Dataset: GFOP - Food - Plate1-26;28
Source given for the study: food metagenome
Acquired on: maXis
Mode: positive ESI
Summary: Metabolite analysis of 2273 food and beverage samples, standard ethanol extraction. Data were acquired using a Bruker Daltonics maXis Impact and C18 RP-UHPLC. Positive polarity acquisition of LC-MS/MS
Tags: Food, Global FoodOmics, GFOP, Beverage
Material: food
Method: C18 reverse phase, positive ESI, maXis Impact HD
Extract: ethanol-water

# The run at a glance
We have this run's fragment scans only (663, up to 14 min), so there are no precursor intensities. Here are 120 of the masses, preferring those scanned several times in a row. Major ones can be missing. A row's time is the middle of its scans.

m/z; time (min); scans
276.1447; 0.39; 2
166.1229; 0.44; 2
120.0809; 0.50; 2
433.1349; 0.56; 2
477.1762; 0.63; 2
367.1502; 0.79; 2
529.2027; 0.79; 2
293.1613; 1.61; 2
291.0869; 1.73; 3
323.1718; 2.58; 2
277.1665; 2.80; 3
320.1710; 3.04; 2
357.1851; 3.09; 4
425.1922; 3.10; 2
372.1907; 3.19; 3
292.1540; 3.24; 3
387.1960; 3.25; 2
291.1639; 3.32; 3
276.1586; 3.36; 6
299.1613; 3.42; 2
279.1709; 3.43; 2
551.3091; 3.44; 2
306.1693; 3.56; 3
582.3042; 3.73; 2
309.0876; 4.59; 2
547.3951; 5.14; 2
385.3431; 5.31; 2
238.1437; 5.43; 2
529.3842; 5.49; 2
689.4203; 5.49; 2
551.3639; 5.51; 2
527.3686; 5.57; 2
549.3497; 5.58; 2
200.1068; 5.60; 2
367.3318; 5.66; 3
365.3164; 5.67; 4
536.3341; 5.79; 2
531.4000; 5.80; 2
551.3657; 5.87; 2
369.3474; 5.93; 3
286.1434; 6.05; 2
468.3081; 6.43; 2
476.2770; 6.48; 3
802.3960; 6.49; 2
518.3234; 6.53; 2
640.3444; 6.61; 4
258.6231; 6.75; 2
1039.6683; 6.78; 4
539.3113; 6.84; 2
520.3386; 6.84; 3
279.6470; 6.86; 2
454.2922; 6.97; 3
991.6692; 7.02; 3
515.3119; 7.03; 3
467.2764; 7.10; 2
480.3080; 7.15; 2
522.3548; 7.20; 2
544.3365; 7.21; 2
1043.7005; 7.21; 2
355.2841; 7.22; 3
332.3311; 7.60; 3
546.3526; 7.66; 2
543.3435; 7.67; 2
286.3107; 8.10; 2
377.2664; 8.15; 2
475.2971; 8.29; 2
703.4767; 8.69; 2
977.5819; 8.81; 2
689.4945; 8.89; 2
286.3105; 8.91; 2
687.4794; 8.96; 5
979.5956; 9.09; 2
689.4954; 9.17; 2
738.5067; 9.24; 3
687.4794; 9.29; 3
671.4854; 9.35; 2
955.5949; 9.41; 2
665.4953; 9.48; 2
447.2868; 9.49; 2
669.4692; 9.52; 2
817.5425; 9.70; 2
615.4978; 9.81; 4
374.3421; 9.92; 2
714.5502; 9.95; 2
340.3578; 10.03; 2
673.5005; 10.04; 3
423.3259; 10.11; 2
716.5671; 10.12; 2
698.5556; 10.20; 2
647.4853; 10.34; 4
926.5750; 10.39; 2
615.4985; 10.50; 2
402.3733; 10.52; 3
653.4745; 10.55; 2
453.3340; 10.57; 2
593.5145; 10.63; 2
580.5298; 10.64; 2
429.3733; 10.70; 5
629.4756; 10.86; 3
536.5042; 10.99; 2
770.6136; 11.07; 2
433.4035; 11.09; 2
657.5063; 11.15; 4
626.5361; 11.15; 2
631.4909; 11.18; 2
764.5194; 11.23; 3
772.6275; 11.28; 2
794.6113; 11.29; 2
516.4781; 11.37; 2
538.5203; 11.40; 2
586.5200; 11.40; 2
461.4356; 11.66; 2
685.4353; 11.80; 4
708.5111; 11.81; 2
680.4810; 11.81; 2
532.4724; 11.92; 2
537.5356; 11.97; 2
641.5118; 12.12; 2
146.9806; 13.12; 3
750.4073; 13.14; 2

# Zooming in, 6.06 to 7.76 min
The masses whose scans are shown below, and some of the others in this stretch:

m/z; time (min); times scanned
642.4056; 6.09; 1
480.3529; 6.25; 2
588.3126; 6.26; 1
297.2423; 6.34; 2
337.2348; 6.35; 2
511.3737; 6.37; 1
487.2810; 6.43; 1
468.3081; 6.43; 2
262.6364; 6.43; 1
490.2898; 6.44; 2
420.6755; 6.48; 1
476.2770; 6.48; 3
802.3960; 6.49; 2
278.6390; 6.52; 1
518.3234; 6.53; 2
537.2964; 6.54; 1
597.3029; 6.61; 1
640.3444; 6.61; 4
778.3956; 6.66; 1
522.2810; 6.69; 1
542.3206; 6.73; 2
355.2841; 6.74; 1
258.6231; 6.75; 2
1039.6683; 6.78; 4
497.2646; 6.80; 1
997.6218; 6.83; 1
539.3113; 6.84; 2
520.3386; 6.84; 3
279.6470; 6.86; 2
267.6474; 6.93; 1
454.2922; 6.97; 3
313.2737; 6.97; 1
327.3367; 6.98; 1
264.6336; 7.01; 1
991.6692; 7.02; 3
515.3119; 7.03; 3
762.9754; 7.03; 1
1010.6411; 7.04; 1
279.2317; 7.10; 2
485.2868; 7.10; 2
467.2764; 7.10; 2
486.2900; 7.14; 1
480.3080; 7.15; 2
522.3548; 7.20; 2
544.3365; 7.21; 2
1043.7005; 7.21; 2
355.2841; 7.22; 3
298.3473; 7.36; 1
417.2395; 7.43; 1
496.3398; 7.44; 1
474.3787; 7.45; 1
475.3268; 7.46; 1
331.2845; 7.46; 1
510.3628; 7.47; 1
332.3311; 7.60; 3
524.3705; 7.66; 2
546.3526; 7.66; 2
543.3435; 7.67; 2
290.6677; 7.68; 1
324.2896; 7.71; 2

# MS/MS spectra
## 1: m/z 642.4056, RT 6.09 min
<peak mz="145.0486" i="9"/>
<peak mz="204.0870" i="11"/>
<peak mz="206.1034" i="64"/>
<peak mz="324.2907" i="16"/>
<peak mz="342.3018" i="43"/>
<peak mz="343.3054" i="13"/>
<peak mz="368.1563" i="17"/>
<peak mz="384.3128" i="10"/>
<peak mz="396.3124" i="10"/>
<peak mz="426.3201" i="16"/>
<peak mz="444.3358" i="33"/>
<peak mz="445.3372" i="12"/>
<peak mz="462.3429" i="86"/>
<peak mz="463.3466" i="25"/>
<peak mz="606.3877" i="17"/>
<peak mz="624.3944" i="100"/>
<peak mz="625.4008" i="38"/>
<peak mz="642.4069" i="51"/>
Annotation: C30H60NO13+; most likely C30H59NO13 as [M+H]+. No structure assigned. (p = 0.73).
Assigned peaks:
642.4069 = C30H60NO13+ precursor
624.3944 = C30H58NO12+ (H2O lost)
606.3877 = C30H56NO11+ (2 H2O lost)
462.3429 = C24H48NO7+
384.3128 = C22H42NO4+
368.1563 = C14H26NO10+
342.3018 = C20H40NO3+
324.2907 = C20H38NO2+
206.1034 = C8H16NO5+
204.0870 = C8H14NO5+
145.0486 = C6H9O4+
Possible structures for C30H59NO13 [M+H]+ (probability):
CCCCCCCCCCCCCCC(O)C(O)C(N)C(O)C1OC(CO)C(OC2OC(CO)C(O)C(O)C2O)C(O)C1O 14%
CCCCCCCCCCCCCCCC(O)C(N)C(O)C1(CO)OC(OC2C(CO)OC(O)C(O)C2O)C(O)C(O)C1O 8%
CCCCCCCCCCCCCCC(O)C(O)C(CO)NCC1(O)OCC(O)C(OC2OC(CO)C(O)C(O)C2O)C1O 6%
none of these 72%

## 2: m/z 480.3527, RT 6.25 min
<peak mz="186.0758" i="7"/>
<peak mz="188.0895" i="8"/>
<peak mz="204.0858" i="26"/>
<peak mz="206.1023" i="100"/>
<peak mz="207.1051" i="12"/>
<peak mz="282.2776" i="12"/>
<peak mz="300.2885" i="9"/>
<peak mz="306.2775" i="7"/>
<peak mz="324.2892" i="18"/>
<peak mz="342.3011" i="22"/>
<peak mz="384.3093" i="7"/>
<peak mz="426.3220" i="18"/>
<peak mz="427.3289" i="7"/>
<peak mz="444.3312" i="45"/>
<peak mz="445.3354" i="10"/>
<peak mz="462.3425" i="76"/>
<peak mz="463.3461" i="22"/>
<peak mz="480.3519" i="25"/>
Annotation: C24H50NO8+; most likely C24H49NO8 as [M+H]+. No structure assigned. (p = 0.96).
Assigned peaks:
480.3519 = C24H50NO8+ precursor
462.3425 = C24H48NO7+ (H2O lost)
444.3312 = C24H46NO6+ (2 H2O lost)
426.3220 = C24H44NO5+ (3 H2O lost)
384.3093 = C22H42NO4+
342.3011 = C20H40NO3+
300.2885 = C18H38NO2+
282.2776 = C18H36NO+
206.1023 = C8H16NO5+
204.0858 = C8H14NO5+
186.0758 = C8H12NO4+

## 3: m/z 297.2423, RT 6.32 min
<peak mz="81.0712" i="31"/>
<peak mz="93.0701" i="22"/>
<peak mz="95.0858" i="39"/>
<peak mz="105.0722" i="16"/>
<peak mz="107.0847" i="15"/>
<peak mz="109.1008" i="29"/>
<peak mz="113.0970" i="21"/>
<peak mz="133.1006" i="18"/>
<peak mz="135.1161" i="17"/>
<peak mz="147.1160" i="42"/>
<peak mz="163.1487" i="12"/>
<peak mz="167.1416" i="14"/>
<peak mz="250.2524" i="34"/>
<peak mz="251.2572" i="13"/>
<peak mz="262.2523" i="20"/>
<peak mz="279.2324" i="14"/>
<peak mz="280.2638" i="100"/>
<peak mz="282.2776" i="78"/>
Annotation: Composition C18H33O3+; not identified further.

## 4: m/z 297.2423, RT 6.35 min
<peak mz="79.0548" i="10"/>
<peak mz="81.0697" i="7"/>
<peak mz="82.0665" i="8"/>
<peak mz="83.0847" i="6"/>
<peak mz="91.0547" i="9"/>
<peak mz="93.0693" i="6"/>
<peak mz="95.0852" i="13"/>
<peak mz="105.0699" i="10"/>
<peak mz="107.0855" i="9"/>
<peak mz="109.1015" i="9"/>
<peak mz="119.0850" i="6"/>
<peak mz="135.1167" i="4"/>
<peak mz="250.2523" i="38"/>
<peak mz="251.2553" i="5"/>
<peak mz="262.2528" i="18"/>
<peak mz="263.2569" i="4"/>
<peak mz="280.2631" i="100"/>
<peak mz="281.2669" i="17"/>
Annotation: Composition C18H33O3+; not identified further. This scan alone may not settle the call. Much of the strong signal is not assigned to this ion.

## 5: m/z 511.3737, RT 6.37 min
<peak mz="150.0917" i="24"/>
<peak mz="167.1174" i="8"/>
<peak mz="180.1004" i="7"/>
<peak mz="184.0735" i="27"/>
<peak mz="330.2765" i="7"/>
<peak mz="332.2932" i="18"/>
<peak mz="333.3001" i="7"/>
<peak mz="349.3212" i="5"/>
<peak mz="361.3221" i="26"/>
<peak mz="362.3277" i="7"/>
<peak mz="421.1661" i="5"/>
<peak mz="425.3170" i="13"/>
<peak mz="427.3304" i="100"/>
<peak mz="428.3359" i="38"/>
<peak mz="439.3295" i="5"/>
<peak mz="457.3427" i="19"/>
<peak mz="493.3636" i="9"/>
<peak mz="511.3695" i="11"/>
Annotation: Precursor loses 3 H2O to 457.3427. Tentative formulas, best first: C28H51N2O6+ 0.77. If right, neutral C28H50N2O6, [M+H]+. If C28H51N2O6+: fragments: 493.3636 C28H49N2O5+, 457.3427 C28H45N2O3+, 427.3304 C27H43N2O2+, 425.3170 C27H41N2O2+, 361.3221 C23H41N2O+, 349.3212 C22H41N2O+, 333.3001 C19H41O4+, 332.2932 C22H38NO+, 167.1174 C9H15N2O+, 150.0917 C9H12NO+. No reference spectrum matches.

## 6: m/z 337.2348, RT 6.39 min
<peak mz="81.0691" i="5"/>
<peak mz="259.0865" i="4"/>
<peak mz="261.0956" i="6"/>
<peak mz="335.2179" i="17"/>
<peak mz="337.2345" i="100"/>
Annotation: Best ion formula, uncertain: C18H34NaO4+.

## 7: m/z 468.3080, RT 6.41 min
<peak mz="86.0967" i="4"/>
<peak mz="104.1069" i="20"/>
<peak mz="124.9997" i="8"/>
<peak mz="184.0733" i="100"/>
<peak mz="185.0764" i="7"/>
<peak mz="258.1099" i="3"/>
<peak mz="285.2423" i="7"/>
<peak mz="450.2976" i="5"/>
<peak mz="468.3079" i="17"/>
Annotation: LPC 14:0, C22H46NO7P, [M+H]+; lysophosphatidylcholine by its class-specific fragments. The spectrum gives chain length, not branching or attachment site.
Assigned peaks:
468.3079 = C22H47NO7P+ precursor
450.2976 = C22H45NO6P+ (H2O lost)
285.2423 = C17H33O3+
184.0733 = C5H15NO4P+
124.9997 = C2H6O4P+
104.1069 = C5H14NO+
86.0967 = C5H12N+

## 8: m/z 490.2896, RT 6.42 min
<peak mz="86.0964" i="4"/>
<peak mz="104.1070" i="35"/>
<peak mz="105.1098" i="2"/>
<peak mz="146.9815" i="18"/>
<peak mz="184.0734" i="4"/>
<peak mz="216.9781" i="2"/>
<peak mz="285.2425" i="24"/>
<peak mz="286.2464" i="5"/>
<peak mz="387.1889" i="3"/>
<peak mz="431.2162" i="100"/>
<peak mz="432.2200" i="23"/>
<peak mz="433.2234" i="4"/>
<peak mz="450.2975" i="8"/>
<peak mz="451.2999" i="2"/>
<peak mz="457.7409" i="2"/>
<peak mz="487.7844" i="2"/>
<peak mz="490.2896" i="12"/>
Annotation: Appears at about the same time as scan 7, and together they fit one molecule, C22H46NO7P, as [M+H]+ there and [M+Na]+ here. C22H46NO7P, [M+Na]+: LPC 14:0 or an isomer (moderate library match). Belongs to lysophosphatidylcholine.
Assigned peaks:
431.2162 = C19H37NaO7P+ (C3H9N lost)
387.1889 = C17H33NaO6P+
285.2425 = C17H33O3+
146.9815 = C2H5NaO4P+
104.1070 = C5H14NO+
86.0964 = C5H12N+

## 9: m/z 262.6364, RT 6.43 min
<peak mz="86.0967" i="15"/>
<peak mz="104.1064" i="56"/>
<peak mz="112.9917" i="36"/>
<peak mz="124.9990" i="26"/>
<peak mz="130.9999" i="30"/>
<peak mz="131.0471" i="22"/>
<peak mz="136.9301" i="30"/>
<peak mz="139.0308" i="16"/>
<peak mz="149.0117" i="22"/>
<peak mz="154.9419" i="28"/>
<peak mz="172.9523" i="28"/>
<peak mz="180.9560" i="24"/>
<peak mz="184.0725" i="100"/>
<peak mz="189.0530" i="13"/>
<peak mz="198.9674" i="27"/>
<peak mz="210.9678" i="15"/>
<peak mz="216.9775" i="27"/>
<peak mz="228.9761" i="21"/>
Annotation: Formula: undetermined. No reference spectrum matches.

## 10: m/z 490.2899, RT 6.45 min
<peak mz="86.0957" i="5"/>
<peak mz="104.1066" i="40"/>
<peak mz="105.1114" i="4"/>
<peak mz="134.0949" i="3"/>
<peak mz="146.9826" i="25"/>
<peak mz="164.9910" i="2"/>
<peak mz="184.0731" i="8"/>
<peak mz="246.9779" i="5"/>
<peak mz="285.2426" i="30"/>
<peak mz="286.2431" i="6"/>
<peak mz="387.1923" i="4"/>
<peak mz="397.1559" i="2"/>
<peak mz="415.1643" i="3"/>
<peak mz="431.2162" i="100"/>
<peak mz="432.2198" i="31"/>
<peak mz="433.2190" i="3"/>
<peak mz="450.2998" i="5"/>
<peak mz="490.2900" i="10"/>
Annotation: Elutes with scan 7, and the two masses fit one molecule, C22H46NO7P, as [M+H]+ there and [M+Na]+ here. A weak lead: LPC 14:0, C22H46NO7P, [M+Na]+. (p = 0.68).
Assigned peaks:
490.2900 = C22H46NNaO7P+ precursor
450.2998 = C22H45NO6P+ (HNaO lost)
431.2162 = C19H37NaO7P+ (C3H9N lost)
387.1923 = C17H33NaO6P+
285.2426 = C17H33O3+
146.9826 = C2H5NaO4P+
104.1066 = C5H14NO+
86.0957 = C5H12N+

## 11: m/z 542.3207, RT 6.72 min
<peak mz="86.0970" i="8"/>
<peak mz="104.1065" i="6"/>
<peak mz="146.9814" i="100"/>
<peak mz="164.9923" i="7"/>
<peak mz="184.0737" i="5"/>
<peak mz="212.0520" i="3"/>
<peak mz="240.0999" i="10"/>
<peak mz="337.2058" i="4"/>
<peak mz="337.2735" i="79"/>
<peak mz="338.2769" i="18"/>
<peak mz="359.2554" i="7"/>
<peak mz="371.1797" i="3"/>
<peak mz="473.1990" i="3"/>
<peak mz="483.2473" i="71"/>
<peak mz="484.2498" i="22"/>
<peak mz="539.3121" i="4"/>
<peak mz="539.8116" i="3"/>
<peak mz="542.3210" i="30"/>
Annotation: C26H50NNaO7P+; most likely C26H50NO7P as [M+Na]+. No structure assigned. (p = 0.99). Likely class: Glycerophospholipids.
Assigned peaks:
483.2473 = C23H41NaO7P+ (C3H9N lost)
359.2554 = C21H36NaO3+
337.2735 = C21H37O3+
164.9923 = C2H7NaO5P+
146.9814 = C2H5NaO4P+
104.1065 = C5H14NO+
86.0970 = C5H12N+

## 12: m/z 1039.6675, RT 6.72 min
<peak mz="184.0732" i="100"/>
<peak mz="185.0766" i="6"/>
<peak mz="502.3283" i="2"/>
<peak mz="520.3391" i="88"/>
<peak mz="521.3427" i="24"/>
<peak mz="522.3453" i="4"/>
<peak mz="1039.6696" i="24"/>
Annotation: Elutes with scan 11, and the two masses fit one molecule, C26H50NO7P, as [M+Na]+ there and [2M+H]+ here. That would make the ion C52H101N2O14P2+.

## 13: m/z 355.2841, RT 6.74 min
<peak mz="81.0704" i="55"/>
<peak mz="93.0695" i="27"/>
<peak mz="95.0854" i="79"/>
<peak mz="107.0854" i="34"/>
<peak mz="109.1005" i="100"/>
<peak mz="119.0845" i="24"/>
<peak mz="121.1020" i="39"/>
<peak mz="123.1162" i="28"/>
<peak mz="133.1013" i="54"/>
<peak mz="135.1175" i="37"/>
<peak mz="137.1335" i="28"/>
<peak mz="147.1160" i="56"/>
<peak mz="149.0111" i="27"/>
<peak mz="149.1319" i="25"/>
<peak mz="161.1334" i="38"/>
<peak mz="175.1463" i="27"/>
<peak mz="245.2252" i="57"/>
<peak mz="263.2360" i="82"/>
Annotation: Composition C21H39O4+; not identified further. Possibly formed in the source. (p = 1.00).
Assigned peaks:
263.2360 = C18H31O+ (C3H8O3 lost)
245.2252 = C18H29+
161.1334 = C12H17+
149.1319 = C11H17+
147.1160 = C11H15+
137.1335 = C10H17+
135.1175 = C10H15+
133.1013 = C10H13+
123.1162 = C9H15+
121.1020 = C9H13+
109.1005 = C8H13+
107.0854 = C8H11+
95.0854 = C7H11+
93.0695 = C7H9+
81.0704 = C6H9+

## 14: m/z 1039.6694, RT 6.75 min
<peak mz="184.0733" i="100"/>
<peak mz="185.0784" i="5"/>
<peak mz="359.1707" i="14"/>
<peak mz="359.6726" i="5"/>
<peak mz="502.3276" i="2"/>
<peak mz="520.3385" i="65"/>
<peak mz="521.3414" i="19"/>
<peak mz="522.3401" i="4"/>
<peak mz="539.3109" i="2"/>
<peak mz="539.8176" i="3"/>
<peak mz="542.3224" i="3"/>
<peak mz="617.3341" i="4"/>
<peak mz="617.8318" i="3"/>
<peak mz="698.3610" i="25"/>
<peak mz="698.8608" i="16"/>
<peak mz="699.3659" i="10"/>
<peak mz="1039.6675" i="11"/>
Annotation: Appears at about the same time as scan 11, and the two masses fit one molecule, C26H50NO7P, as [M+Na]+ there and [2M+H]+ here. So this ion is probably C52H101N2O14P2+.
Assigned peaks:
1039.6675 = C52H101N2O14P2+ precursor
698.3610 = C28H62NO14P2+
184.0733 = C5H15NO4P+

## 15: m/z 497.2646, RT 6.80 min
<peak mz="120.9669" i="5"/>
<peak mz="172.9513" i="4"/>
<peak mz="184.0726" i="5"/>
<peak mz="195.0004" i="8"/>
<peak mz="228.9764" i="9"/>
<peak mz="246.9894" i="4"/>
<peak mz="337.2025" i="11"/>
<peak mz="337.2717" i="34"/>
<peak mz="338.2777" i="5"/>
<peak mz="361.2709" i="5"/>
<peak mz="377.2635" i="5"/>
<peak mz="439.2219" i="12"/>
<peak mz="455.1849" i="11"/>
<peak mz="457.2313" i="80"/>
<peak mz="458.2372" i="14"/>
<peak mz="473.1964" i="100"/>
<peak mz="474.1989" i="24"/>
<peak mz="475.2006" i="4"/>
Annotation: Best ion formula, uncertain: C24H43NaO7P+. Another ion of the same compound would help confirm this.

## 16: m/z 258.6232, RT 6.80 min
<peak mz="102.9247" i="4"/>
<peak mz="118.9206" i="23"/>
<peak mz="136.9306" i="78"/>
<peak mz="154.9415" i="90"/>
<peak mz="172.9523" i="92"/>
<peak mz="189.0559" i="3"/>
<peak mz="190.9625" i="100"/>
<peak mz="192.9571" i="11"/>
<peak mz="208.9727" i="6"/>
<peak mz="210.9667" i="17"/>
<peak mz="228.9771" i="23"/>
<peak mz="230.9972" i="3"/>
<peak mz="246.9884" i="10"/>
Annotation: Reads as inorganic or metal-containing ion. (p = 0.80)

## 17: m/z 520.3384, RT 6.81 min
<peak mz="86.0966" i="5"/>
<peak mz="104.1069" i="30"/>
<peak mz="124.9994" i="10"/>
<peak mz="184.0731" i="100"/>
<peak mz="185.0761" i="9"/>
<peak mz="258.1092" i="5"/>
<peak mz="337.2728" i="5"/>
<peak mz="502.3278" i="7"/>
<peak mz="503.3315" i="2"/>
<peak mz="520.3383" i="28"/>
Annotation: [M+H]+ of LPC 18:2, C26H50NO7P (rule-based lipid annotation).
Assigned peaks:
520.3383 = C26H51NO7P+ precursor
502.3278 = C26H49NO6P+ (H2O lost)
337.2728 = C21H37O3+
258.1092 = C8H21NO6P+
184.0731 = C5H15NO4P+
124.9994 = C2H6O4P+
104.1069 = C5H14NO+
86.0966 = C5H12N+

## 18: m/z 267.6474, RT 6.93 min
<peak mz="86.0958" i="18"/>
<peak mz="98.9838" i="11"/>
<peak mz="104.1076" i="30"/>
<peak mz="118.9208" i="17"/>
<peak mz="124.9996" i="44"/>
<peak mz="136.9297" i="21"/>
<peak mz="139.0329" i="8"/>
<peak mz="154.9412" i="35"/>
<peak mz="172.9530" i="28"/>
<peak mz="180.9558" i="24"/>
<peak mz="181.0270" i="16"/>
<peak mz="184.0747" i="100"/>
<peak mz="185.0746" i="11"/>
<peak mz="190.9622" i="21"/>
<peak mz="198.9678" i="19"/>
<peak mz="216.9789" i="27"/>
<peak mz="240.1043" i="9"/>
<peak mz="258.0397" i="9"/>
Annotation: Formula: undetermined. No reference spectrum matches.

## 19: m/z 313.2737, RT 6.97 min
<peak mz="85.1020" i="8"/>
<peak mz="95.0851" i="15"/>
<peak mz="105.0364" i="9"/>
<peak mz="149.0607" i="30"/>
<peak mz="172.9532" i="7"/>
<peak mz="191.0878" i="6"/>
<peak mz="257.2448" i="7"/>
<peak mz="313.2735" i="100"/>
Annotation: Composition C19H37O3+; not identified further. Possibly formed in the source.

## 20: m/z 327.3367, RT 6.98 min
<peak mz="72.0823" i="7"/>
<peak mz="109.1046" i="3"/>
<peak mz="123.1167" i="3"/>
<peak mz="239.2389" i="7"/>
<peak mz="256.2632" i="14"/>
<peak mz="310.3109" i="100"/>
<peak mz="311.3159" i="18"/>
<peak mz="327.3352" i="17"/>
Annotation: C20H43N2O+; most likely C20H42N2O as [M+H]+. No structure assigned. (p = 0.99). Likely class: Fatty Acyls.
Assigned peaks:
327.3352 = C20H43N2O+ precursor
310.3109 = C20H40NO+ (NH3 lost)
256.2632 = C16H34NO+ (C4H9N lost)

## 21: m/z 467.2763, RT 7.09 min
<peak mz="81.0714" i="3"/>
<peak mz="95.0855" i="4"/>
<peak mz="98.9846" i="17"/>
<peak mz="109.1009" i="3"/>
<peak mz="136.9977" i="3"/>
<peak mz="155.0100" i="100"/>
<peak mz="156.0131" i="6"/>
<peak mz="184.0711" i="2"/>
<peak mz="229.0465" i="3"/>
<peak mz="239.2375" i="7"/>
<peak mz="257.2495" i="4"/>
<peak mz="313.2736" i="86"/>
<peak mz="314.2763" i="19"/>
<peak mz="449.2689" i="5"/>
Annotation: Composition C22H44O8P+; not identified further. (p = 0.95). Likely class: Glycerophospholipids.
Assigned peaks:
449.2689 = C22H42O7P+ (H2O lost)
313.2736 = C19H37O3+
239.2375 = C16H31O+
155.0100 = C3H8O5P+
98.9846 = H4O4P+
95.0855 = C7H11+

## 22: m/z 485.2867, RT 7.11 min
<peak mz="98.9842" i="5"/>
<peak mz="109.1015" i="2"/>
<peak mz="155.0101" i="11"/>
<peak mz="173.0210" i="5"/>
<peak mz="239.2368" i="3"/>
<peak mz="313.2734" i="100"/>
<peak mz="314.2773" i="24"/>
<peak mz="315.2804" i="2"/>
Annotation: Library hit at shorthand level: LPG 16:0 | C22H45O9P | [M+H]+. Branching and the place of the chain on the backbone are not determined. (lysophosphatidylglycerol).
Assigned peaks:
313.2734 = C19H37O3+
239.2368 = C16H31O+
173.0210 = C3H10O6P+
155.0101 = C3H8O5P+
109.1015 = C8H13+

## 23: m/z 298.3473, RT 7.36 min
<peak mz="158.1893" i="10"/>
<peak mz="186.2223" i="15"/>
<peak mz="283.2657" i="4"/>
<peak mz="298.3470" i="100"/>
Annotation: Composition C20H44N+; not identified further. (p = 0.99). Likely class: Organonitrogen compounds.
Assigned peaks:
298.3470 = C20H44N+ precursor
186.2223 = C12H28N+

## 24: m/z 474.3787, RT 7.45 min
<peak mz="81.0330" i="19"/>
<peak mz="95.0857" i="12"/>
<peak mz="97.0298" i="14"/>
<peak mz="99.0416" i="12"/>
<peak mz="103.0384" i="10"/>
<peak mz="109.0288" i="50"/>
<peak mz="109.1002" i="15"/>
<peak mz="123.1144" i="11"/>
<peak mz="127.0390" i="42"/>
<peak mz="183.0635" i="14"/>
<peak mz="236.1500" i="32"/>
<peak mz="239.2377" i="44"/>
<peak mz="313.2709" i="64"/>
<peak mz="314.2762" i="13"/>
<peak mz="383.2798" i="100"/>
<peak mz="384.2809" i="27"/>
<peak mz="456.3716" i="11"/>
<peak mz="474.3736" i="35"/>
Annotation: Best ion formula, uncertain: C26H52NO6+.

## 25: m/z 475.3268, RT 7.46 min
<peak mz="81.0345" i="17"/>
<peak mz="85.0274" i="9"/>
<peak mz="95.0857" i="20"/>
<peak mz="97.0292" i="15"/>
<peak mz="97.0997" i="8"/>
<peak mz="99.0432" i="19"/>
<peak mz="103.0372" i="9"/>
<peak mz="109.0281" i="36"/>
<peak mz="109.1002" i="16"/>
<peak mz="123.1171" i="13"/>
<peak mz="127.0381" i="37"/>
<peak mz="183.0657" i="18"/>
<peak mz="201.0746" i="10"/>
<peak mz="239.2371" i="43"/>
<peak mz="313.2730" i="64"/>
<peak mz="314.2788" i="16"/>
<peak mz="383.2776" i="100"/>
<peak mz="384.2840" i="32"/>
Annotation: Precursor loses C6H10O5 to 313.2730. Small ions: 123.1171 C9H15+, 97.0292 C5H5O2+, 95.0857 C7H11+. Formula: undetermined. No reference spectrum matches.

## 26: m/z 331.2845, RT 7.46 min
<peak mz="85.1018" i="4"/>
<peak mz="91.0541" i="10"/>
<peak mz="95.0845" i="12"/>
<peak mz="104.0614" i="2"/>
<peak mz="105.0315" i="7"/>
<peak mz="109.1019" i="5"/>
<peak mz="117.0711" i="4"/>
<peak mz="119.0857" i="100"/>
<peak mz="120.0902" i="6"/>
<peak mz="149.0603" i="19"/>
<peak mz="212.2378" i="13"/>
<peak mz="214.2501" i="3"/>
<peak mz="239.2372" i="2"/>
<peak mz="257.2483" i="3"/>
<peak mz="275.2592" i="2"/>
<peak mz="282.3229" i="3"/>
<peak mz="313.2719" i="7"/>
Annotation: C19H39O4+; most likely C19H38O4 as [M+H]+. No structure assigned. (p = 0.94).
Assigned peaks:
119.0857 = C9H11+
109.1019 = C8H13+
91.0541 = C7H7+
Possible structures for C19H38O4 [M+H]+ (probability):
methyl 9,10-dihydroxyoctadecanoate, CCCCCCCCC(O)C(O)CCCCCCCC(=O)OC 10%
none of these 90%

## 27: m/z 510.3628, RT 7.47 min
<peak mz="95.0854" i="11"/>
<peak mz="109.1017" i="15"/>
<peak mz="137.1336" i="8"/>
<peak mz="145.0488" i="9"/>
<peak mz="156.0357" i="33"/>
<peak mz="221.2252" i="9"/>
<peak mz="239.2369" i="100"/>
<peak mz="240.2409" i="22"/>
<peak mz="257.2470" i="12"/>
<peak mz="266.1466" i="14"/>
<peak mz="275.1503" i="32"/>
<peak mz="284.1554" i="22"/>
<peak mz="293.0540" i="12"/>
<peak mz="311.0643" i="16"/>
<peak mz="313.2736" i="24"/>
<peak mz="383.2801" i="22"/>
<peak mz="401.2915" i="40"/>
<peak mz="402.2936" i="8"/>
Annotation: C25H52NO9+; most likely C25H48O9 as [M+NH4]+. No structure assigned. (p = 0.96).
Assigned peaks:
401.2915 = C22H41O6+
383.2801 = C22H39O5+
313.2736 = C19H37O3+
275.1503 = C13H23O6+
257.2470 = C16H33O2+
239.2369 = C16H31O+
221.2252 = C16H29+
145.0488 = C6H9O4+
109.1017 = C8H13+
95.0854 = C7H11+
Possible structures for C25H48O9 [M+NH4]+ (probability):
CCCCCCCCCCCCCCCC(=O)OCC1OC(OCC(O)CO)C(O)C(O)C1O 26%
CCCCCCCCCCCCCCCC(=O)OCC1OC(OC(CO)CO)C(O)C(O)C1O (in silico) 5%
none of these 69%

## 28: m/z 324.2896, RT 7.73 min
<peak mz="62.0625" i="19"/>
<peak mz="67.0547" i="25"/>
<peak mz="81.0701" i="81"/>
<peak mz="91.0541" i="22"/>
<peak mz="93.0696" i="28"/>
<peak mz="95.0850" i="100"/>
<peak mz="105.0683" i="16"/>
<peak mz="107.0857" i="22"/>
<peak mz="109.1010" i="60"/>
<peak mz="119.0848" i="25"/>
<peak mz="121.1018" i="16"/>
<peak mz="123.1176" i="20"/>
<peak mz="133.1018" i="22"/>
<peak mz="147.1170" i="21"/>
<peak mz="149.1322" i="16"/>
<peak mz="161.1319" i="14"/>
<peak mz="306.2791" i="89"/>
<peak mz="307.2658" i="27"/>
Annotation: Composition C20H38NO2+; not identified further. (p = 1.00).
Assigned peaks:
306.2791 = C20H36NO+ (H2O lost)
161.1319 = C12H17+
149.1322 = C11H17+
147.1170 = C11H15+
133.1018 = C10H13+
123.1176 = C9H15+
121.1018 = C9H13+
119.0848 = C9H11+
109.1010 = C8H13+
107.0857 = C8H11+
95.0850 = C7H11+
93.0696 = C7H9+
91.0541 = C7H7+
81.0701 = C6H9+
67.0547 = C5H7+

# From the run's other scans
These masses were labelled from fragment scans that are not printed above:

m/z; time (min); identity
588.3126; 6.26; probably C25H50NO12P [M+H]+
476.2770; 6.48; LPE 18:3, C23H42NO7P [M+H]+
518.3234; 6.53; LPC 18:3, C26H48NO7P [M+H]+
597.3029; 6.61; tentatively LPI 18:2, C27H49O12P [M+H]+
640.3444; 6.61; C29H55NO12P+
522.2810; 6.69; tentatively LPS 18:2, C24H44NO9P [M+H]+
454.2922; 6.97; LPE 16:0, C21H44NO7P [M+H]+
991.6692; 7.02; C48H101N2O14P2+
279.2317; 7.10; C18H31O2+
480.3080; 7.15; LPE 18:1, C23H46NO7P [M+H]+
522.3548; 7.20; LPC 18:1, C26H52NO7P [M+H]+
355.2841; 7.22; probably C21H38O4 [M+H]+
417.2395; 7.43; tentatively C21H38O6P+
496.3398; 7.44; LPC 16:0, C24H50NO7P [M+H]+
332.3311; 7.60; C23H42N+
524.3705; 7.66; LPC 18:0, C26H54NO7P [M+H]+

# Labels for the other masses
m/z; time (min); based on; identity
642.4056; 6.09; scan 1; probably C30H59NO13 [M+H]+
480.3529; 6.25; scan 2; probably C24H49NO8 [M+H]+
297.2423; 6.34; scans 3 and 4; probably C18H33O3+
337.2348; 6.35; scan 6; tentatively C18H34NaO4+
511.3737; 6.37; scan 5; not assigned
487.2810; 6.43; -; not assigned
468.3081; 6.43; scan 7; LPC 14:0, C22H46NO7P [M+H]+
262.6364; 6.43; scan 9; not assigned
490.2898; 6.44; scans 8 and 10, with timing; probably [M+Na]+ of the molecule that gives 468.3081 (LPC 14:0)
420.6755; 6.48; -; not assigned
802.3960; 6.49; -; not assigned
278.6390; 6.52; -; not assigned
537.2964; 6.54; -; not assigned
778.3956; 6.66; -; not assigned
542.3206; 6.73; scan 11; probably C26H50NO7P [M+Na]+
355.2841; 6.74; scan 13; C21H39O4+
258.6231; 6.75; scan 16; probably an inorganic or metal-containing ion
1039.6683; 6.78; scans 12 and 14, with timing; probably [2M+H]+ of the molecule that gives 520.3386 (LPC 18:2)
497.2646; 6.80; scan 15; tentatively C24H43NaO7P+
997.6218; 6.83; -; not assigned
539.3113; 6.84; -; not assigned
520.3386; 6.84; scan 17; LPC 18:2, C26H50NO7P [M+H]+
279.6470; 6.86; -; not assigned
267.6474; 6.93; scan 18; not assigned
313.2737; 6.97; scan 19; probably C19H37O3+
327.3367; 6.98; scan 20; probably C20H42N2O [M+H]+
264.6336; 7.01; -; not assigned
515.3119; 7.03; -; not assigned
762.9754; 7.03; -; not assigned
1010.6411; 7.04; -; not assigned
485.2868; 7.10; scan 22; putatively LPG 16:0, C22H45O9P [M+H]+
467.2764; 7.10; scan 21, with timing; probably [M+H-H2O]+ of the molecule that gives 485.2868 (putatively LPG 16:0)
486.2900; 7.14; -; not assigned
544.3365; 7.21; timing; probably [M+Na]+ of the molecule that gives 522.3548 (LPC 18:1)
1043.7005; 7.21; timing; probably [2M+H]+ of the molecule that gives 522.3548 (LPC 18:1)
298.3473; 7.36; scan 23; C20H44N+
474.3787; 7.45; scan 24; tentatively C26H52NO6+
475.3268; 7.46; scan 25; not assigned
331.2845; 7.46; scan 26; probably C19H38O4 [M+H]+
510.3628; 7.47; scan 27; probably C25H48O9 [M+NH4]+
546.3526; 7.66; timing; probably [M+Na]+ of the molecule that gives 524.3705 (LPC 18:0)
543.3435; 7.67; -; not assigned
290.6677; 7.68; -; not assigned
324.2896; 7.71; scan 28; C20H38NO2+

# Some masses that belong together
- At 6.43 min, 2 masses probably come from one molecule, LPC 14:0 (C22H46NO7P): 468.3081 [M+H]+ and 490.2898 [M+Na]+.
- At 6.84 min, 2 masses probably come from one molecule, LPC 18:2 (C26H50NO7P): 520.3386 [M+H]+ and 1039.6683 [2M+H]+.
- At 7.10 min, 2 masses probably come from one molecule, putatively LPG 16:0 (C22H45O9P): 485.2868 [M+H]+ and 467.2764 [M+H-H2O]+.
- At 7.20 min, 3 masses probably come from one molecule, LPC 18:1 (C26H52NO7P): 522.3548 [M+H]+, 544.3365 [M+Na]+ and 1043.7005 [2M+H]+.
- At 7.66 min, 2 masses probably come from one molecule, LPC 18:0 (C26H54NO7P): 524.3705 [M+H]+ and 546.3526 [M+Na]+.